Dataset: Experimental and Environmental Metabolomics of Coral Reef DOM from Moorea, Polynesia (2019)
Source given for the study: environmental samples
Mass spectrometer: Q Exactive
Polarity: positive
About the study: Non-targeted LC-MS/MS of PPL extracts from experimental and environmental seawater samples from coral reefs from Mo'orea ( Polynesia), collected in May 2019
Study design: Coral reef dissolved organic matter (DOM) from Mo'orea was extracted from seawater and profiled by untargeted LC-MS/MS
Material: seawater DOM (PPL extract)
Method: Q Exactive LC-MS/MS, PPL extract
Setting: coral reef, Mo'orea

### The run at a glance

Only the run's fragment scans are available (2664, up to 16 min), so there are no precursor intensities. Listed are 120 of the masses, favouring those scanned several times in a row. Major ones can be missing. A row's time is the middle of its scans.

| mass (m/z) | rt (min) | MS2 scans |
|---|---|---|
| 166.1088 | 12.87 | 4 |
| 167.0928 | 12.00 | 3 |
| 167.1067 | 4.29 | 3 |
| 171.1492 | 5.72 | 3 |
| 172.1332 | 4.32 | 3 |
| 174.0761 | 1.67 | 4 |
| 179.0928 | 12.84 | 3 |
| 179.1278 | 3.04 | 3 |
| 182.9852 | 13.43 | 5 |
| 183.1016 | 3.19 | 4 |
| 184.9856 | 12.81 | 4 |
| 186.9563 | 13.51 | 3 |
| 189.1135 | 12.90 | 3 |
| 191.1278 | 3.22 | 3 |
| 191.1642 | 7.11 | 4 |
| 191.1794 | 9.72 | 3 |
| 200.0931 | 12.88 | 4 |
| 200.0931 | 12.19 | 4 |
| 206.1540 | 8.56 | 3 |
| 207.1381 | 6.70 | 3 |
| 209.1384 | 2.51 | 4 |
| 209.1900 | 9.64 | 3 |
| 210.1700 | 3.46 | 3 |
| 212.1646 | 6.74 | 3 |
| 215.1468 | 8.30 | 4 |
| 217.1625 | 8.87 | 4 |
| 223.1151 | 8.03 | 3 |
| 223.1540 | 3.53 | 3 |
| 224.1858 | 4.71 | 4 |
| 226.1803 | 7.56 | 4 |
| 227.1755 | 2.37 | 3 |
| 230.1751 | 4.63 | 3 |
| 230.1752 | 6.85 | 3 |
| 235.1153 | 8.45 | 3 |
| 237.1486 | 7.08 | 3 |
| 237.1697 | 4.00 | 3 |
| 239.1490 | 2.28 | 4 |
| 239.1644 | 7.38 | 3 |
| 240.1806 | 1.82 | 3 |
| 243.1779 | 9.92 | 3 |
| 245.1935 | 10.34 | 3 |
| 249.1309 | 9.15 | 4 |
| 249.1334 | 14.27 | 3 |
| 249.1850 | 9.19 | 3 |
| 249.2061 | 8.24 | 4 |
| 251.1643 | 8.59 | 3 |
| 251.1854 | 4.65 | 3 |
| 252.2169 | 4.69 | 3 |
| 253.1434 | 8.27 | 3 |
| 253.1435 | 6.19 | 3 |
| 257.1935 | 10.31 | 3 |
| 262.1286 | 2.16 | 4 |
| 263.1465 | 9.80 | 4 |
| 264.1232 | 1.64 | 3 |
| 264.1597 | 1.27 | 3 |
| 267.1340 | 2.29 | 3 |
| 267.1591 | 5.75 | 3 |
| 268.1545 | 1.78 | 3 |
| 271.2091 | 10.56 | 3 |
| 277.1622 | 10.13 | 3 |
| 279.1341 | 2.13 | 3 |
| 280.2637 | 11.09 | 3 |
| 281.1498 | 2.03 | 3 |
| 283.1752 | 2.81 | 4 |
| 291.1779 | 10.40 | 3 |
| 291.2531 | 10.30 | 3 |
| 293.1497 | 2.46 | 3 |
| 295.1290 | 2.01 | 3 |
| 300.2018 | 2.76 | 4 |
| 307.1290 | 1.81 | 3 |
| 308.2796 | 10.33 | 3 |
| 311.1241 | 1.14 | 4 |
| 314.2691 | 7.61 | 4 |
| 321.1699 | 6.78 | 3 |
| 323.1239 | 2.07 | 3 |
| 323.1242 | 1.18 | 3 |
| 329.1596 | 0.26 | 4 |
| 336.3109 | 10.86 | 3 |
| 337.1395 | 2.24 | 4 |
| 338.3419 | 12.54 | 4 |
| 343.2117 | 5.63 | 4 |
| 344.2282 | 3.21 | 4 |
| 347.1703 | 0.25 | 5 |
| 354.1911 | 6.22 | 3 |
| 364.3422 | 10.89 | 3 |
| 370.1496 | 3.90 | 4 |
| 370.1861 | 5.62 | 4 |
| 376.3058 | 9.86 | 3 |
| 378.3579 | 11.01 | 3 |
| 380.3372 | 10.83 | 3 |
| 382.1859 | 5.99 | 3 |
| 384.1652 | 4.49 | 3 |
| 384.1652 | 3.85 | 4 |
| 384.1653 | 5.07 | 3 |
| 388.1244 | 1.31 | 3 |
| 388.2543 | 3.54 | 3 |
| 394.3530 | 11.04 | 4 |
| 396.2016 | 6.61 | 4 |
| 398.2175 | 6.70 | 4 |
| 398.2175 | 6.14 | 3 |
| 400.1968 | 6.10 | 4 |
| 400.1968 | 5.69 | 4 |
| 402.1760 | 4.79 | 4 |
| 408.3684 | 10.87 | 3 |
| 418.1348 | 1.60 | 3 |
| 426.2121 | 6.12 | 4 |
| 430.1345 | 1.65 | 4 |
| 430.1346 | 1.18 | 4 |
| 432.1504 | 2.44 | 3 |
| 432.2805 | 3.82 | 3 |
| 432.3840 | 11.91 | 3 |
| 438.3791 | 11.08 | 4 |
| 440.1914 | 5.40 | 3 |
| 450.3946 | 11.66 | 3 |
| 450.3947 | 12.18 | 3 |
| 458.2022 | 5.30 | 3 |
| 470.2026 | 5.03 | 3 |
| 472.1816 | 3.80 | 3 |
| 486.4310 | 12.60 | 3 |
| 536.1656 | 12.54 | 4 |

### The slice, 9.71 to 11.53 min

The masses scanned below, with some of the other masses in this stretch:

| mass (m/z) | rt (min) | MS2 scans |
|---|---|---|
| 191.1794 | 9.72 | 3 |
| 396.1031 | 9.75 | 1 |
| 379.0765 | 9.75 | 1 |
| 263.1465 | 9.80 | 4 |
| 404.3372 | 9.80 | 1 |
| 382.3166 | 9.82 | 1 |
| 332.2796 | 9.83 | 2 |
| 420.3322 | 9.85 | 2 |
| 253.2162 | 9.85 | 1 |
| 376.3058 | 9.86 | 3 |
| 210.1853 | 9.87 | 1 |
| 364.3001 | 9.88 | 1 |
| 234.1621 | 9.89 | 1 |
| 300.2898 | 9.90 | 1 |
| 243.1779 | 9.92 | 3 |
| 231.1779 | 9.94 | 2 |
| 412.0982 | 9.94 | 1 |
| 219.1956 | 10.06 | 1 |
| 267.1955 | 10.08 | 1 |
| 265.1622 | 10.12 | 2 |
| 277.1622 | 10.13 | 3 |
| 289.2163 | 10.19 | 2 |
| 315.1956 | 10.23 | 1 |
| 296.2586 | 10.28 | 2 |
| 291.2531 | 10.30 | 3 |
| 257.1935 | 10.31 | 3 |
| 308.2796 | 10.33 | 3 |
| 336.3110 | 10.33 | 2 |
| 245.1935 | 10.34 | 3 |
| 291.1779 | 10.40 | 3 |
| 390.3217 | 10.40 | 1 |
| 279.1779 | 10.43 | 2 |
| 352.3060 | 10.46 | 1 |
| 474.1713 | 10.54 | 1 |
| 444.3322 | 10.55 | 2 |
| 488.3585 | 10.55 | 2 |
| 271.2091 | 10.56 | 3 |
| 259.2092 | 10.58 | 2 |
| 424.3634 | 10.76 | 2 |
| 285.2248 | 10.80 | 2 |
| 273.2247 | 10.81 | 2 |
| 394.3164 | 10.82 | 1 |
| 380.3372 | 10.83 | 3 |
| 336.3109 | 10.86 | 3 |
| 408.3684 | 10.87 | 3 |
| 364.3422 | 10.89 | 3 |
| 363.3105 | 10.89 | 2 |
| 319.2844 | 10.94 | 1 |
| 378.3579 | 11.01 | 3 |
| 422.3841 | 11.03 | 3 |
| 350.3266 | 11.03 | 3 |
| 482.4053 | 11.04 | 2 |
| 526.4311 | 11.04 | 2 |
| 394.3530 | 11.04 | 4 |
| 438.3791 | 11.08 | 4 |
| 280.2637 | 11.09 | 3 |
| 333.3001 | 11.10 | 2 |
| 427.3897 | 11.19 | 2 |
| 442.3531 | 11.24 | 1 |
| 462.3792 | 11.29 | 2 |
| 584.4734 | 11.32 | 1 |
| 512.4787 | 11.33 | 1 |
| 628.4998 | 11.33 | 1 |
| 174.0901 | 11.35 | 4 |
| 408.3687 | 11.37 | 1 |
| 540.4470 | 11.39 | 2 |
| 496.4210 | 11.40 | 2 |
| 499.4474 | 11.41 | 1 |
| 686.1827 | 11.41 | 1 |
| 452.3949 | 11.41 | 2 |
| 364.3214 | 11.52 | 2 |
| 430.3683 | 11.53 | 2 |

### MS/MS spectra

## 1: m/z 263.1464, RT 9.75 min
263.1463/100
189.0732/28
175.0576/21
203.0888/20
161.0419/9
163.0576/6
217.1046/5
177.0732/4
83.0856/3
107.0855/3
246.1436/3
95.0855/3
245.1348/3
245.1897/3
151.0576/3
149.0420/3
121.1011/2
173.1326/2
Likely formula C16H22OS ([M+H]+, ion C16H23OS+). Confidence 0.81.
Structure candidates for C16H22OS [M+H]+, most likely first:
CC1(C)CCCC2(C)c3ccccc3S(=O)CC12 (in silico), p=0.11
other, p=0.89
Peak assignments:
263.1463 = C16H23OS+ (precursor)
246.1436 = C16H22S+•
217.1046 = C14H17S+ (C2H6O lost)
203.0888 = C13H15S+ (C3H8O lost)
189.0732 = C12H13S+ (C4H10O lost)
177.0732 = C11H13S+ (C5H10O lost)
175.0576 = C11H11S+ (C5H12O lost)
173.1326 = C13H17+ (C3H6OS lost)
163.0576 = C10H11S+
161.0419 = C10H9S+
151.0576 = C9H11S+
149.0420 = C9H9S+
121.1011 = C9H13+
107.0855 = C8H11+
95.0855 = C7H11+
83.0856 = C6H11+

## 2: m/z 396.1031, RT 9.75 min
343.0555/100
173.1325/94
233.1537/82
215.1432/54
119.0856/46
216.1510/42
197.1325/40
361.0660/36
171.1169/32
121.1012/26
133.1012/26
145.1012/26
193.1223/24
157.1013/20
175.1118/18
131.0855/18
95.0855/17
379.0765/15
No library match. No formula scored well. Precursor loses NH3 to 379.0765, H2O + NH3 to 361.0660. By mass alone: 173.1325 C13H17+, 171.1169 C13H15+, 157.1013 C12H13+, 145.1012 C11H13+, 133.1012 C10H13+, 131.0855 C10H11+, 121.1012 C9H13+, 119.0856 C9H11+, 95.0855 C7H11+.

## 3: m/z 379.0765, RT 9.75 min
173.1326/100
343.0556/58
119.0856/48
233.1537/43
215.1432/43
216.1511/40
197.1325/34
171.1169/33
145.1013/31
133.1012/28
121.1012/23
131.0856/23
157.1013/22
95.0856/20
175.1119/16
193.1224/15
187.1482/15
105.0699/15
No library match. Candidate ion formulas, none certain: C16H20BrN4O2+ 0.78; C19H20ClO4S+ 0.12. Top candidate: [M+H]+ of C16H19BrN4O2. Under C16H20BrN4O2+: assigned product ions: 343.0556 C16H16BrN4+, 193.1224 C12H17O2+, 187.1482 C14H19+, 175.1119 C12H15O+, 173.1326 C13H17+, 171.1169 C13H15+, 157.1013 C12H13+, 145.1013 C11H13+, 133.1012 C10H13+, 131.0856 C10H11+, 121.1012 C9H13+, 119.0856 C9H11+, 105.0699 C8H9+, 95.0856 C7H11+. Precursor loses 2 H2O to 343.0556.

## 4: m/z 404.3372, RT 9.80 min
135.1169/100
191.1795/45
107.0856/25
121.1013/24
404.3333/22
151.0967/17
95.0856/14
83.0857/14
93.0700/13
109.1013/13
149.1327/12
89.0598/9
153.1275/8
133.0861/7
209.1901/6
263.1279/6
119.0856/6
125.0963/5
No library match. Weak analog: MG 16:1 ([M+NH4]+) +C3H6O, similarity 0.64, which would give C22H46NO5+. Candidate ion formulas, none certain: C22H46NO5+ 0.82. Top candidate: [M+NH4]+ of C22H42O5. Under C22H46NO5+: assigned ions: 209.1901 C14H25O+, 191.1795 C14H23+, 153.1275 C10H17O+, 151.0967 C6H15O4+, 149.1327 C11H17+, 135.1169 C10H15+, 125.0963 C8H13O+, 121.1013 C9H13+, 119.0856 C9H11+, 109.1013 C8H13+, 107.0856 C8H11+, 95.0856 C7H11+, 93.0700 C7H9+, 83.0857 C6H11+.

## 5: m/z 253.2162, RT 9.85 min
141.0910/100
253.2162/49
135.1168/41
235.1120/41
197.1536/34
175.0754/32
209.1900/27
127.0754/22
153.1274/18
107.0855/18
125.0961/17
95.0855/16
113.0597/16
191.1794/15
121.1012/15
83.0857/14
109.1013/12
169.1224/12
Tentative composition C16H29O2+. Confidence 0.75.
Peak assignments:
253.2162 = C16H29O2+ (precursor)
209.1900 = C14H25O+ (C2H4O lost)
197.1536 = C12H21O2+ (C4H8 lost)
191.1794 = C14H23+ (C2H6O2 lost)
169.1224 = C10H17O2+ (C6H12 lost)
153.1274 = C10H17O+
141.0910 = C8H13O2+
135.1168 = C10H15+
127.0754 = C7H11O2+
125.0961 = C8H13O+
121.1012 = C9H13+
113.0597 = C6H9O2+
109.1013 = C8H13+
107.0855 = C8H11+
95.0855 = C7H11+
83.0857 = C6H11+

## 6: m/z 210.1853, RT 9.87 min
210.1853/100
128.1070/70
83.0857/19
Likely formula C13H23NO ([M+H]+, ion C13H24NO+). Confidence 0.97.
Structure candidates for C13H23NO [M+H]+, most likely first:
N,N-dicyclohexylformamide, O=CN(C1CCCCC1)C1CCCCC1, p=0.40
N-cyclohexylcyclohexanecarboxamide, O=C(NC1CCCCC1)C1CCCCC1, p=0.07
other, p=0.53
Peak assignments:
210.1853 = C13H24NO+ (precursor)
128.1070 = C7H14NO+ (C6H10 lost)
83.0857 = C6H11+

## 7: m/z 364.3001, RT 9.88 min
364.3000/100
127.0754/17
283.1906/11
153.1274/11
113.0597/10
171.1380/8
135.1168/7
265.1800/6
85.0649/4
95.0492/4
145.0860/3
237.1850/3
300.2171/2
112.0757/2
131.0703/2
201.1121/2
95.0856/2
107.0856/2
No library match. No formula scored well. By mass alone: 153.1274 C10H17O+, 145.0860 C7H13O3+, 135.1168 C10H15+, 131.0703 C6H11O3+, 127.0754 C7H11O2+, 113.0597 C6H9O2+, 112.0757 C6H10NO+, 107.0856 C8H11+, 95.0856 C7H11+, 95.0492 C6H7O+, 85.0649 C5H9O+.

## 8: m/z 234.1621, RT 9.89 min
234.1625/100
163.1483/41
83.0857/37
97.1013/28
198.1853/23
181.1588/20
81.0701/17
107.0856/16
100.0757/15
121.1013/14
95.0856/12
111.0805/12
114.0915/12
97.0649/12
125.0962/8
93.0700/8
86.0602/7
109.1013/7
Tentative composition C12H25ClNO+. Confidence 0.79.
Peak assignments:
234.1625 = C12H25ClNO+ (precursor)
198.1853 = C12H24NO+ (HCl lost)
125.0962 = C8H13O+
121.1013 = C9H13+
114.0915 = C6H12NO+
111.0805 = C7H11O+
109.1013 = C8H13+
107.0856 = C8H11+
100.0757 = C5H10NO+
97.1013 = C7H13+
97.0649 = C6H9O+
95.0856 = C7H11+
93.0700 = C7H9+
86.0602 = C4H8NO+
83.0857 = C6H11+
81.0701 = C6H9+

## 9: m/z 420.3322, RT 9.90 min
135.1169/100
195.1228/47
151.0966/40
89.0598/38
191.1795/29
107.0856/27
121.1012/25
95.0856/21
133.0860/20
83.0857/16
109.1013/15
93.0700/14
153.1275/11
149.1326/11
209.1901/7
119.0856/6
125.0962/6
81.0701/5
Likely formula C22H42O6 ([M+NH4]+, ion C22H46NO6+). Confidence 0.90.
Peak assignments:
209.1901 = C14H25O+
195.1228 = C8H19O5+
191.1795 = C14H23+
153.1275 = C10H17O+
151.0966 = C6H15O4+
149.1326 = C11H17+
135.1169 = C10H15+
125.0962 = C8H13O+
121.1012 = C9H13+
119.0856 = C9H11+
109.1013 = C8H13+
107.0856 = C8H11+
95.0856 = C7H11+
93.0700 = C7H9+
83.0857 = C6H11+
81.0701 = C6H9+

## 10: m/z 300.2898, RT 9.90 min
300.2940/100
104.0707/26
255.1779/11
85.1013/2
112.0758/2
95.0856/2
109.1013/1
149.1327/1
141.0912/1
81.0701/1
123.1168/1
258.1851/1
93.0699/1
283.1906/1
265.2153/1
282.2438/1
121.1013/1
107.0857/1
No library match. No formula scored well. By mass alone: 104.0707 C4H10NO2+, 95.0856 C7H11+, 85.1013 C6H13+.

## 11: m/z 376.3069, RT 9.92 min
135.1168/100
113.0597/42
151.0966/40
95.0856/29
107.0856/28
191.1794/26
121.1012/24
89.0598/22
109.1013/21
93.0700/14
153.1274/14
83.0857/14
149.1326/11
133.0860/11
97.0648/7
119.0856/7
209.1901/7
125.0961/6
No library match. Candidate ion formulas, none certain: C20H42NO5+ 0.34. By mass alone: 153.1274 C10H17O+, 151.0966 C6H15O4+, 149.1326 C11H17+, 135.1168 C10H15+, 133.0860 C6H13O3+, 125.0961 C8H13O+, 121.1012 C9H13+, 119.0856 C9H11+, 113.0597 C6H9O2+, 109.1013 C8H13+, 107.0856 C8H11+, 97.0648 C6H9O+, 95.0856 C7H11+, 93.0700 C7H9+, 89.0598 C4H9O2+, 83.0857 C6H11+.

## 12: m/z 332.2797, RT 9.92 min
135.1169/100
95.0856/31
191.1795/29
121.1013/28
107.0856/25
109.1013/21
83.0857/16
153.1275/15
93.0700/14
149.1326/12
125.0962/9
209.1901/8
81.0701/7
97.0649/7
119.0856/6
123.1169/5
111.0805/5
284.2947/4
Likely formula C18H34O4 ([M+NH4]+, ion C18H38NO4+). Confidence 0.88.
Structure candidates for C18H34O4 [M+NH4]+, most likely first:
CC(C)CC(C)(C#CC(C)(CC(C)C)OCCO)OCCO, p=0.29
other, p=0.71
Peak assignments:
153.1275 = C10H17O+
149.1326 = C11H17+
135.1169 = C10H15+
125.0962 = C8H13O+
123.1169 = C9H15+
121.1013 = C9H13+
119.0856 = C9H11+
111.0805 = C7H11O+
109.1013 = C8H13+
107.0856 = C8H11+
97.0649 = C6H9O+
95.0856 = C7H11+
93.0700 = C7H9+
83.0857 = C6H11+
81.0701 = C6H9+

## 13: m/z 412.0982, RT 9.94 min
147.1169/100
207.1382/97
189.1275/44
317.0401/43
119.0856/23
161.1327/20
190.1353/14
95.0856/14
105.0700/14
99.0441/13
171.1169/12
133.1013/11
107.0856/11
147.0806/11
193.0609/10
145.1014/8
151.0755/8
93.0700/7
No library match. No formula scored well. By mass alone: 171.1169 C13H15+, 161.1327 C12H17+, 151.0755 C9H11O2+, 147.1169 C11H15+, 145.1014 C11H13+, 133.1013 C10H13+, 119.0856 C9H11+, 107.0856 C8H11+, 105.0700 C8H9+, 99.0441 C5H7O2+, 95.0856 C7H11+, 93.0700 C7H9+.

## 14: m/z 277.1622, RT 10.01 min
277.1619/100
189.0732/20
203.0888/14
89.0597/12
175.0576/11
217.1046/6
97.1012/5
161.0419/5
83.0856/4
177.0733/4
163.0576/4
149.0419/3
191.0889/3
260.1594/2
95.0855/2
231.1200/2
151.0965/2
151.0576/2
Tentative composition C17H25OS+. A better scan would help confirm this. Confidence 0.90.
Peak assignments:
277.1619 = C17H25OS+ (precursor)
260.1594 = C17H24S+•
231.1200 = C15H19S+ (C2H6O lost)
217.1046 = C14H17S+ (C3H8O lost)
203.0888 = C13H15S+ (C4H10O lost)
191.0889 = C12H15S+ (C5H10O lost)
189.0732 = C12H13S+ (C5H12O lost)
177.0733 = C11H13S+
175.0576 = C11H11S+
163.0576 = C10H11S+
161.0419 = C10H9S+
151.0576 = C9H11S+
149.0419 = C9H9S+
97.1012 = C7H13+
95.0855 = C7H11+
83.0856 = C6H11+

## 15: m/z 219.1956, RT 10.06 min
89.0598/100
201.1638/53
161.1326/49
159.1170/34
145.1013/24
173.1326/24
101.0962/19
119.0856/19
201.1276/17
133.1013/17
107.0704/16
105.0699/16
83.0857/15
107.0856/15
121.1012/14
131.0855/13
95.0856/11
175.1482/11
Likely formula C12H26O3 ([M+H]+, ion C12H27O3+).

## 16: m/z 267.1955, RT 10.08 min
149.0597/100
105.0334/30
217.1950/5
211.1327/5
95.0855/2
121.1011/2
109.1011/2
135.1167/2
Likely formula C16H26O3 ([M+H]+, ion C16H27O3+). Some main peaks are unassigned, so the spectrum may be mixed.

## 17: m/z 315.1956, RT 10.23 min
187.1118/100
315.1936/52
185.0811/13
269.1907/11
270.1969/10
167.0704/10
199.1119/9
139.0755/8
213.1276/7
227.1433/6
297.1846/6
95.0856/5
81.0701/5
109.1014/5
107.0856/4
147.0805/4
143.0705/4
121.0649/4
Tentative: 1,4a-dimethyl-9-oxo-7-propan-2-yl-3,4,10,10a-tetrahydro-2H-phenanthrene-1-carboxylic acid (C20H26O3, [M+H]+), CC(C)c1ccc2c(c1)C(=O)CC1C(C)(C(=O)O)CCCC21C, or a close isomer.
Peak assignments:
315.1936 = C20H27O3+ (precursor)
269.1907 = C19H25O+ (CH2O2 lost)
227.1433 = C16H19O+ (C4H8O2 lost)
213.1276 = C15H17O+
199.1119 = C14H15O+
187.1118 = C13H15O+
147.0805 = C10H11O+

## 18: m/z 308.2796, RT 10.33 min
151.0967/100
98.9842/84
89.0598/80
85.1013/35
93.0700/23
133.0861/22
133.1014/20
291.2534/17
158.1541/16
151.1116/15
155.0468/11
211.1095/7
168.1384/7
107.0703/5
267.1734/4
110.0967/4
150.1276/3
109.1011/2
Likely formula C16H34O4 ([M+NH4]+, ion C16H38NO4+). Confidence 0.91. Class: Organooxygen compounds.
Structure candidates for C16H34O4 [M+NH4]+, most likely first:
2-[2-(2-decoxyethoxy)ethoxy]ethanol, CCCCCCCCCCOCCOCCOCCO, p=0.18
2-[2-[2-(8-methylnonoxy)ethoxy]ethoxy]ethanol, CC(C)CCCCCCCOCCOCCOCCO, p=0.08
2-[2-[2-(2-methylnonoxy)ethoxy]ethoxy]ethanol, CCCCCCCC(C)COCCOCCOCCO, p=0.04
2-[2-[2-(3-methylnonoxy)ethoxy]ethoxy]ethanol, CCCCCCC(C)CCOCCOCCOCCO, p=0.03
other, p=0.67
Peak assignments:
291.2534 = C16H35O4+ (NH3 lost)
168.1384 = C10H18NO+
158.1541 = C9H20NO+
151.1116 = C10H15O+
151.0967 = C6H15O4+
133.1014 = C10H13+
107.0703 = C4H11O3+
93.0700 = C7H9+
85.1013 = C6H13+

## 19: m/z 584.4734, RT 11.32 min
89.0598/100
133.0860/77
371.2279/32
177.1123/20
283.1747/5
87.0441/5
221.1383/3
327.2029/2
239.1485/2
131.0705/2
[M+NH4]+ of C30H62O9; a weak lead is CCCCCCCCCCCCCCOCCOCCOCCOCCOCCOCCOCCOCCO or something close to it. Confidence 0.60.
Peak assignments:
371.2279 = C16H35O9+
283.1747 = C12H27O7+
177.1123 = C8H17O4+
133.0860 = C6H13O3+
89.0598 = C4H9O2+
87.0441 = C4H7O2+

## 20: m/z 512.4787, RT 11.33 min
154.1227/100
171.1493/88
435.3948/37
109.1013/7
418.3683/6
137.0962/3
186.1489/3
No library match. Candidate ion formulas, none certain: C30H62N3O3+ 0.79. Top candidate: [M+H]+ of C30H61N3O3. Under C30H62N3O3+: assigned product ions: 435.3948 C27H51N2O2+, 171.1493 C9H19N2O+, 154.1227 C9H16NO+, 109.1013 C8H13+.

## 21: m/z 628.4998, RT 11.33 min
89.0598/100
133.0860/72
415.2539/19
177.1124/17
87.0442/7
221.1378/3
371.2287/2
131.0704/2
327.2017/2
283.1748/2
[M+NH4]+ of C32H66O10; a weak lead is CCCCCCCCCCCCCCOCCOCCOCCOCCOCCOCCOCCOCCOCCO or something close to it. Confidence 0.66. Class: Organooxygen compounds.
Peak assignments:
415.2539 = C18H39O10+
177.1124 = C8H17O4+
133.0860 = C6H13O3+
89.0598 = C4H9O2+
87.0442 = C4H7O2+

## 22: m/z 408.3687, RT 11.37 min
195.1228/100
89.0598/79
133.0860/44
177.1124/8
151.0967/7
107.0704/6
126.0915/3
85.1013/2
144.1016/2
[M+NH4]+ of C22H46O5; a weak lead is 2-[2-[2-(2-tetradecoxyethoxy)ethoxy]ethoxy]ethanol, CCCCCCCCCCCCCCOCCOCCOCCOCCO or something close to it. Confidence 0.64.
Peak assignments:
195.1228 = C8H19O5+
151.0967 = C6H15O4+
107.0704 = C4H11O3+

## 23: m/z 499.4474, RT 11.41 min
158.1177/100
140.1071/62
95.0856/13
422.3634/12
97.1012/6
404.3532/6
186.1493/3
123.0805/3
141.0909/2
Tentative composition C29H59N2O4+. Confidence 0.85.
Peak assignments:
422.3634 = C26H48NO3+
404.3532 = C26H46NO2+
158.1177 = C8H16NO2+
140.1071 = C8H14NO+
97.1012 = C7H13+
95.0856 = C7H11+

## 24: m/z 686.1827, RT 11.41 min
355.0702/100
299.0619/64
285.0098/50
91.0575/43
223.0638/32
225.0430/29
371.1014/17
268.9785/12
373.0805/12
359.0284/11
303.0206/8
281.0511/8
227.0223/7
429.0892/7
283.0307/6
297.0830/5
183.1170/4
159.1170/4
Likely siloxane background ion. Confidence 0.95.

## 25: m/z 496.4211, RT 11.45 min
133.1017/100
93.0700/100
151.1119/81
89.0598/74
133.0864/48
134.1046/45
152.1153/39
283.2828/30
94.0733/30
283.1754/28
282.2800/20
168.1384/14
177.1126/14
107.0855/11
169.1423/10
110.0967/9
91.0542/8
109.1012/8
Likely formula C26H54O7 ([M+NH4]+, ion C26H58NO7+). Confidence 0.71.
Structure candidates for C26H54O7 [M+NH4]+, most likely first:
3,6,9,12,15,18-Hexaoxadotriacontan-1-ol, CCCCCCCCCCCCCCOCCOCCOCCOCCOCCOCCO, p=0.34
other, p=0.66
Peak assignments:
283.1754 = C12H27O7+
168.1384 = C10H18NO+
151.1119 = C10H15O+
133.1017 = C10H13+
109.1012 = C8H13+
107.0855 = C8H11+
93.0700 = C7H9+
91.0542 = C7H7+

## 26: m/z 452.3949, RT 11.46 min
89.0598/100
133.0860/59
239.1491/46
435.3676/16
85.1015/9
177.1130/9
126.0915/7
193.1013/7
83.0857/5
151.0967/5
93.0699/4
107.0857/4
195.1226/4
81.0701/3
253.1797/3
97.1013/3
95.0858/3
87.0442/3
Likely CCCCCCCCCCCCCCOCCOCCOCCOCCOCCO or a close isomer (C24H50O6, [M+NH4]+). Confidence 0.72.
Peak assignments:
435.3676 = C24H51O6+ (NH3 lost)
239.1491 = C10H23O6+
195.1226 = C8H19O5+
151.0967 = C6H15O4+
107.0857 = C8H11+
93.0699 = C7H9+
85.1015 = C6H13+
83.0857 = C6H11+

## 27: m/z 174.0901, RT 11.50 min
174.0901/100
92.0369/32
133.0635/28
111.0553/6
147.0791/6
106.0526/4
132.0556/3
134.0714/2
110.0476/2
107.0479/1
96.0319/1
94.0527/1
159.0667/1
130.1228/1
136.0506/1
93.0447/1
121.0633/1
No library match. No formula scored well. Precursor loses HCN to 147.0791. By mass alone: 134.0714 C7H8N3+, 132.0556 C7H6N3+.

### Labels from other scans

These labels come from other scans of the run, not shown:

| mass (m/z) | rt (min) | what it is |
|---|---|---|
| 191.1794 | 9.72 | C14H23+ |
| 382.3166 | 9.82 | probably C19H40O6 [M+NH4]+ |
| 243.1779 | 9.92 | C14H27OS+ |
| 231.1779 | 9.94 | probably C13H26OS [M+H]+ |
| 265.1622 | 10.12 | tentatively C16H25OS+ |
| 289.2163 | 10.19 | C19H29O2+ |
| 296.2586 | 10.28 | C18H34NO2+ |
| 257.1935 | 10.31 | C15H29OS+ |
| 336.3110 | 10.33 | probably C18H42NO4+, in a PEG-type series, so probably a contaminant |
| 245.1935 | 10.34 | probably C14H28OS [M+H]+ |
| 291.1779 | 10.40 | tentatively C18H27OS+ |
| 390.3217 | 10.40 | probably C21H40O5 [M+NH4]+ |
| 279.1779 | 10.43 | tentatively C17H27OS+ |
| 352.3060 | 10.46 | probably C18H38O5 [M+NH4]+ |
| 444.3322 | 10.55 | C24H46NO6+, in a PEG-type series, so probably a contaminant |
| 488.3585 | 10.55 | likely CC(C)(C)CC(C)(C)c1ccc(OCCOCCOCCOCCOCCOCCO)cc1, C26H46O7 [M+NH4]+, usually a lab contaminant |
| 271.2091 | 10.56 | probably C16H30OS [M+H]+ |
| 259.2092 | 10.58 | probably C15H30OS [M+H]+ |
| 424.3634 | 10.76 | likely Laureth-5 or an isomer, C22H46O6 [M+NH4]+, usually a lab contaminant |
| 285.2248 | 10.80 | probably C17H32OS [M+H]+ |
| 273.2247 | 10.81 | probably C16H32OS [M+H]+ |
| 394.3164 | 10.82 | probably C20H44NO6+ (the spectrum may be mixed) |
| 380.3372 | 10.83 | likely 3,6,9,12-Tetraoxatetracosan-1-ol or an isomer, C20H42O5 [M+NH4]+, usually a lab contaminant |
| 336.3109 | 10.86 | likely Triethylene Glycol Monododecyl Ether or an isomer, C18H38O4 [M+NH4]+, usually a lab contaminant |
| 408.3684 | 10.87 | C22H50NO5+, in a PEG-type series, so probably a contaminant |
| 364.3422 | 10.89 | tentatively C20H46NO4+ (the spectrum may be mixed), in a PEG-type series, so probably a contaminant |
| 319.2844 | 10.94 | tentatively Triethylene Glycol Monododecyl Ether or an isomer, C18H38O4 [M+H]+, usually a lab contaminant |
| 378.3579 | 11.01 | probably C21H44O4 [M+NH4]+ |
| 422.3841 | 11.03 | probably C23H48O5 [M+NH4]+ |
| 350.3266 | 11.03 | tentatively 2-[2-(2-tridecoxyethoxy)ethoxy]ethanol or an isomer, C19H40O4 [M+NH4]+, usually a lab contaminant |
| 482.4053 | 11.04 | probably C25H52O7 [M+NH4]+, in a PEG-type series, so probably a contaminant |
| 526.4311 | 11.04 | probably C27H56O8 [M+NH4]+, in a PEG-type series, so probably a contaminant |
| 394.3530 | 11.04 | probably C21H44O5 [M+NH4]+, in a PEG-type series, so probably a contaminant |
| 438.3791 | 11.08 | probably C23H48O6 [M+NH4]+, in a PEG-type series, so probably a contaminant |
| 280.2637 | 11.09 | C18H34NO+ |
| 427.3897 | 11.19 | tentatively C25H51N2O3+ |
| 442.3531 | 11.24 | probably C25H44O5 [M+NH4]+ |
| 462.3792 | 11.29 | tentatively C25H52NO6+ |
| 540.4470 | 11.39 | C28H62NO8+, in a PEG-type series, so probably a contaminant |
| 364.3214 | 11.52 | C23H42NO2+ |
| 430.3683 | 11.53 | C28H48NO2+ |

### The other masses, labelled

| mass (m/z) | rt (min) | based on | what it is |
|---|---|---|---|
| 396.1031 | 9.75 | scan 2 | unassigned |
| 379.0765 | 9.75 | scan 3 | unassigned |
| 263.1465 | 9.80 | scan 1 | probably C16H22OS [M+H]+ |
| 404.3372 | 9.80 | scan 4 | unassigned |
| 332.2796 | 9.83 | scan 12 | probably C18H34O4 [M+NH4]+ |
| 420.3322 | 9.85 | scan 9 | probably C22H42O6 [M+NH4]+ |
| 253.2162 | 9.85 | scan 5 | tentatively C16H29O2+ |
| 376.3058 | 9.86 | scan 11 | unassigned |
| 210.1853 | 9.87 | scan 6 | probably C13H23NO [M+H]+ |
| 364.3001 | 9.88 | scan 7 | unassigned |
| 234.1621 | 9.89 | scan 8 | tentatively C12H25ClNO+ |
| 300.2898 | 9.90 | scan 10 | unassigned |
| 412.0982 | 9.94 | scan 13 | unassigned |
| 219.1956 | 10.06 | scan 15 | probably C12H26O3 [M+H]+ |
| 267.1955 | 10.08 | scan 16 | probably C16H26O3 [M+H]+ (the spectrum may be mixed) |
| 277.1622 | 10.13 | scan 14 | tentatively C17H25OS+ |
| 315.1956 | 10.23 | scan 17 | tentatively 1,4a-dimethyl-9-oxo-7-propan-2-yl-3,4,10,10a-tetrahydro-2H-phenanthrene-1-carboxylic acid or an isomer, C20H26O3 [M+H]+ |
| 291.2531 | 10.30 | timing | probably [M+H]+ of the molecule that gives 308.2796 (C16H34O4) |
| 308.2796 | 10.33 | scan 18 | probably C16H34O4 [M+NH4]+ |
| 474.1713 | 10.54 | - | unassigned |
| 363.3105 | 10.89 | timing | probably [M+H]+ of the molecule that gives 380.3372 (likely 3,6,9,12-Tetraoxatetracosan-1-ol or an isomer), usually a lab contaminant |
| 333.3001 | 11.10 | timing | probably [M+H]+ of the molecule that gives 350.3266 (tentatively 2-[2-(2-tridecoxyethoxy)ethoxy]ethanol or an isomer), usually a lab contaminant |
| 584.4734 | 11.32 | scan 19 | tentatively CCCCCCCCCCCCCCOCCOCCOCCOCCOCCOCCOCCOCCO or an isomer, C30H62O9 [M+NH4]+, usually a lab contaminant |
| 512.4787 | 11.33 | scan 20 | unassigned |
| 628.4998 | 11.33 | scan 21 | tentatively CCCCCCCCCCCCCCOCCOCCOCCOCCOCCOCCOCCOCCOCCO or an isomer, C32H66O10 [M+NH4]+, usually a lab contaminant |
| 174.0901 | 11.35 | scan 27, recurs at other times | unassigned (perhaps background, or a peak's tail) |
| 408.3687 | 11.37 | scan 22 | tentatively 2-[2-[2-(2-tetradecoxyethoxy)ethoxy]ethoxy]ethanol or an isomer, C22H46O5 [M+NH4]+, usually a lab contaminant |
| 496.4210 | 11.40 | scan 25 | probably C26H54O7 [M+NH4]+, in a PEG-type series, so probably a contaminant |
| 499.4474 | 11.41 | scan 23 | tentatively C29H59N2O4+ |
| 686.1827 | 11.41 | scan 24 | probably a siloxane background ion |
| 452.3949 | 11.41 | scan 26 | likely CCCCCCCCCCCCCCOCCOCCOCCOCCOCCO or an isomer, C24H50O6 [M+NH4]+, usually a lab contaminant |

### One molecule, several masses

- At 10.33 min, 2 masses probably come from one molecule, C16H34O4: 308.2796 [M+NH4]+ and 291.2531 [M+H]+.
- At 10.83 min, 2 masses probably come from one molecule, likely 3,6,9,12-Tetraoxatetracosan-1-ol or an isomer (C20H42O5), usually a lab contaminant: 380.3372 [M+NH4]+ and 363.3105 [M+H]+.
- At 11.03 min, 2 masses probably come from one molecule, tentatively 2-[2-(2-tridecoxyethoxy)ethoxy]ethanol or an isomer (C19H40O4), usually a lab contaminant: 350.3266 [M+NH4]+ and 333.3001 [M+H]+.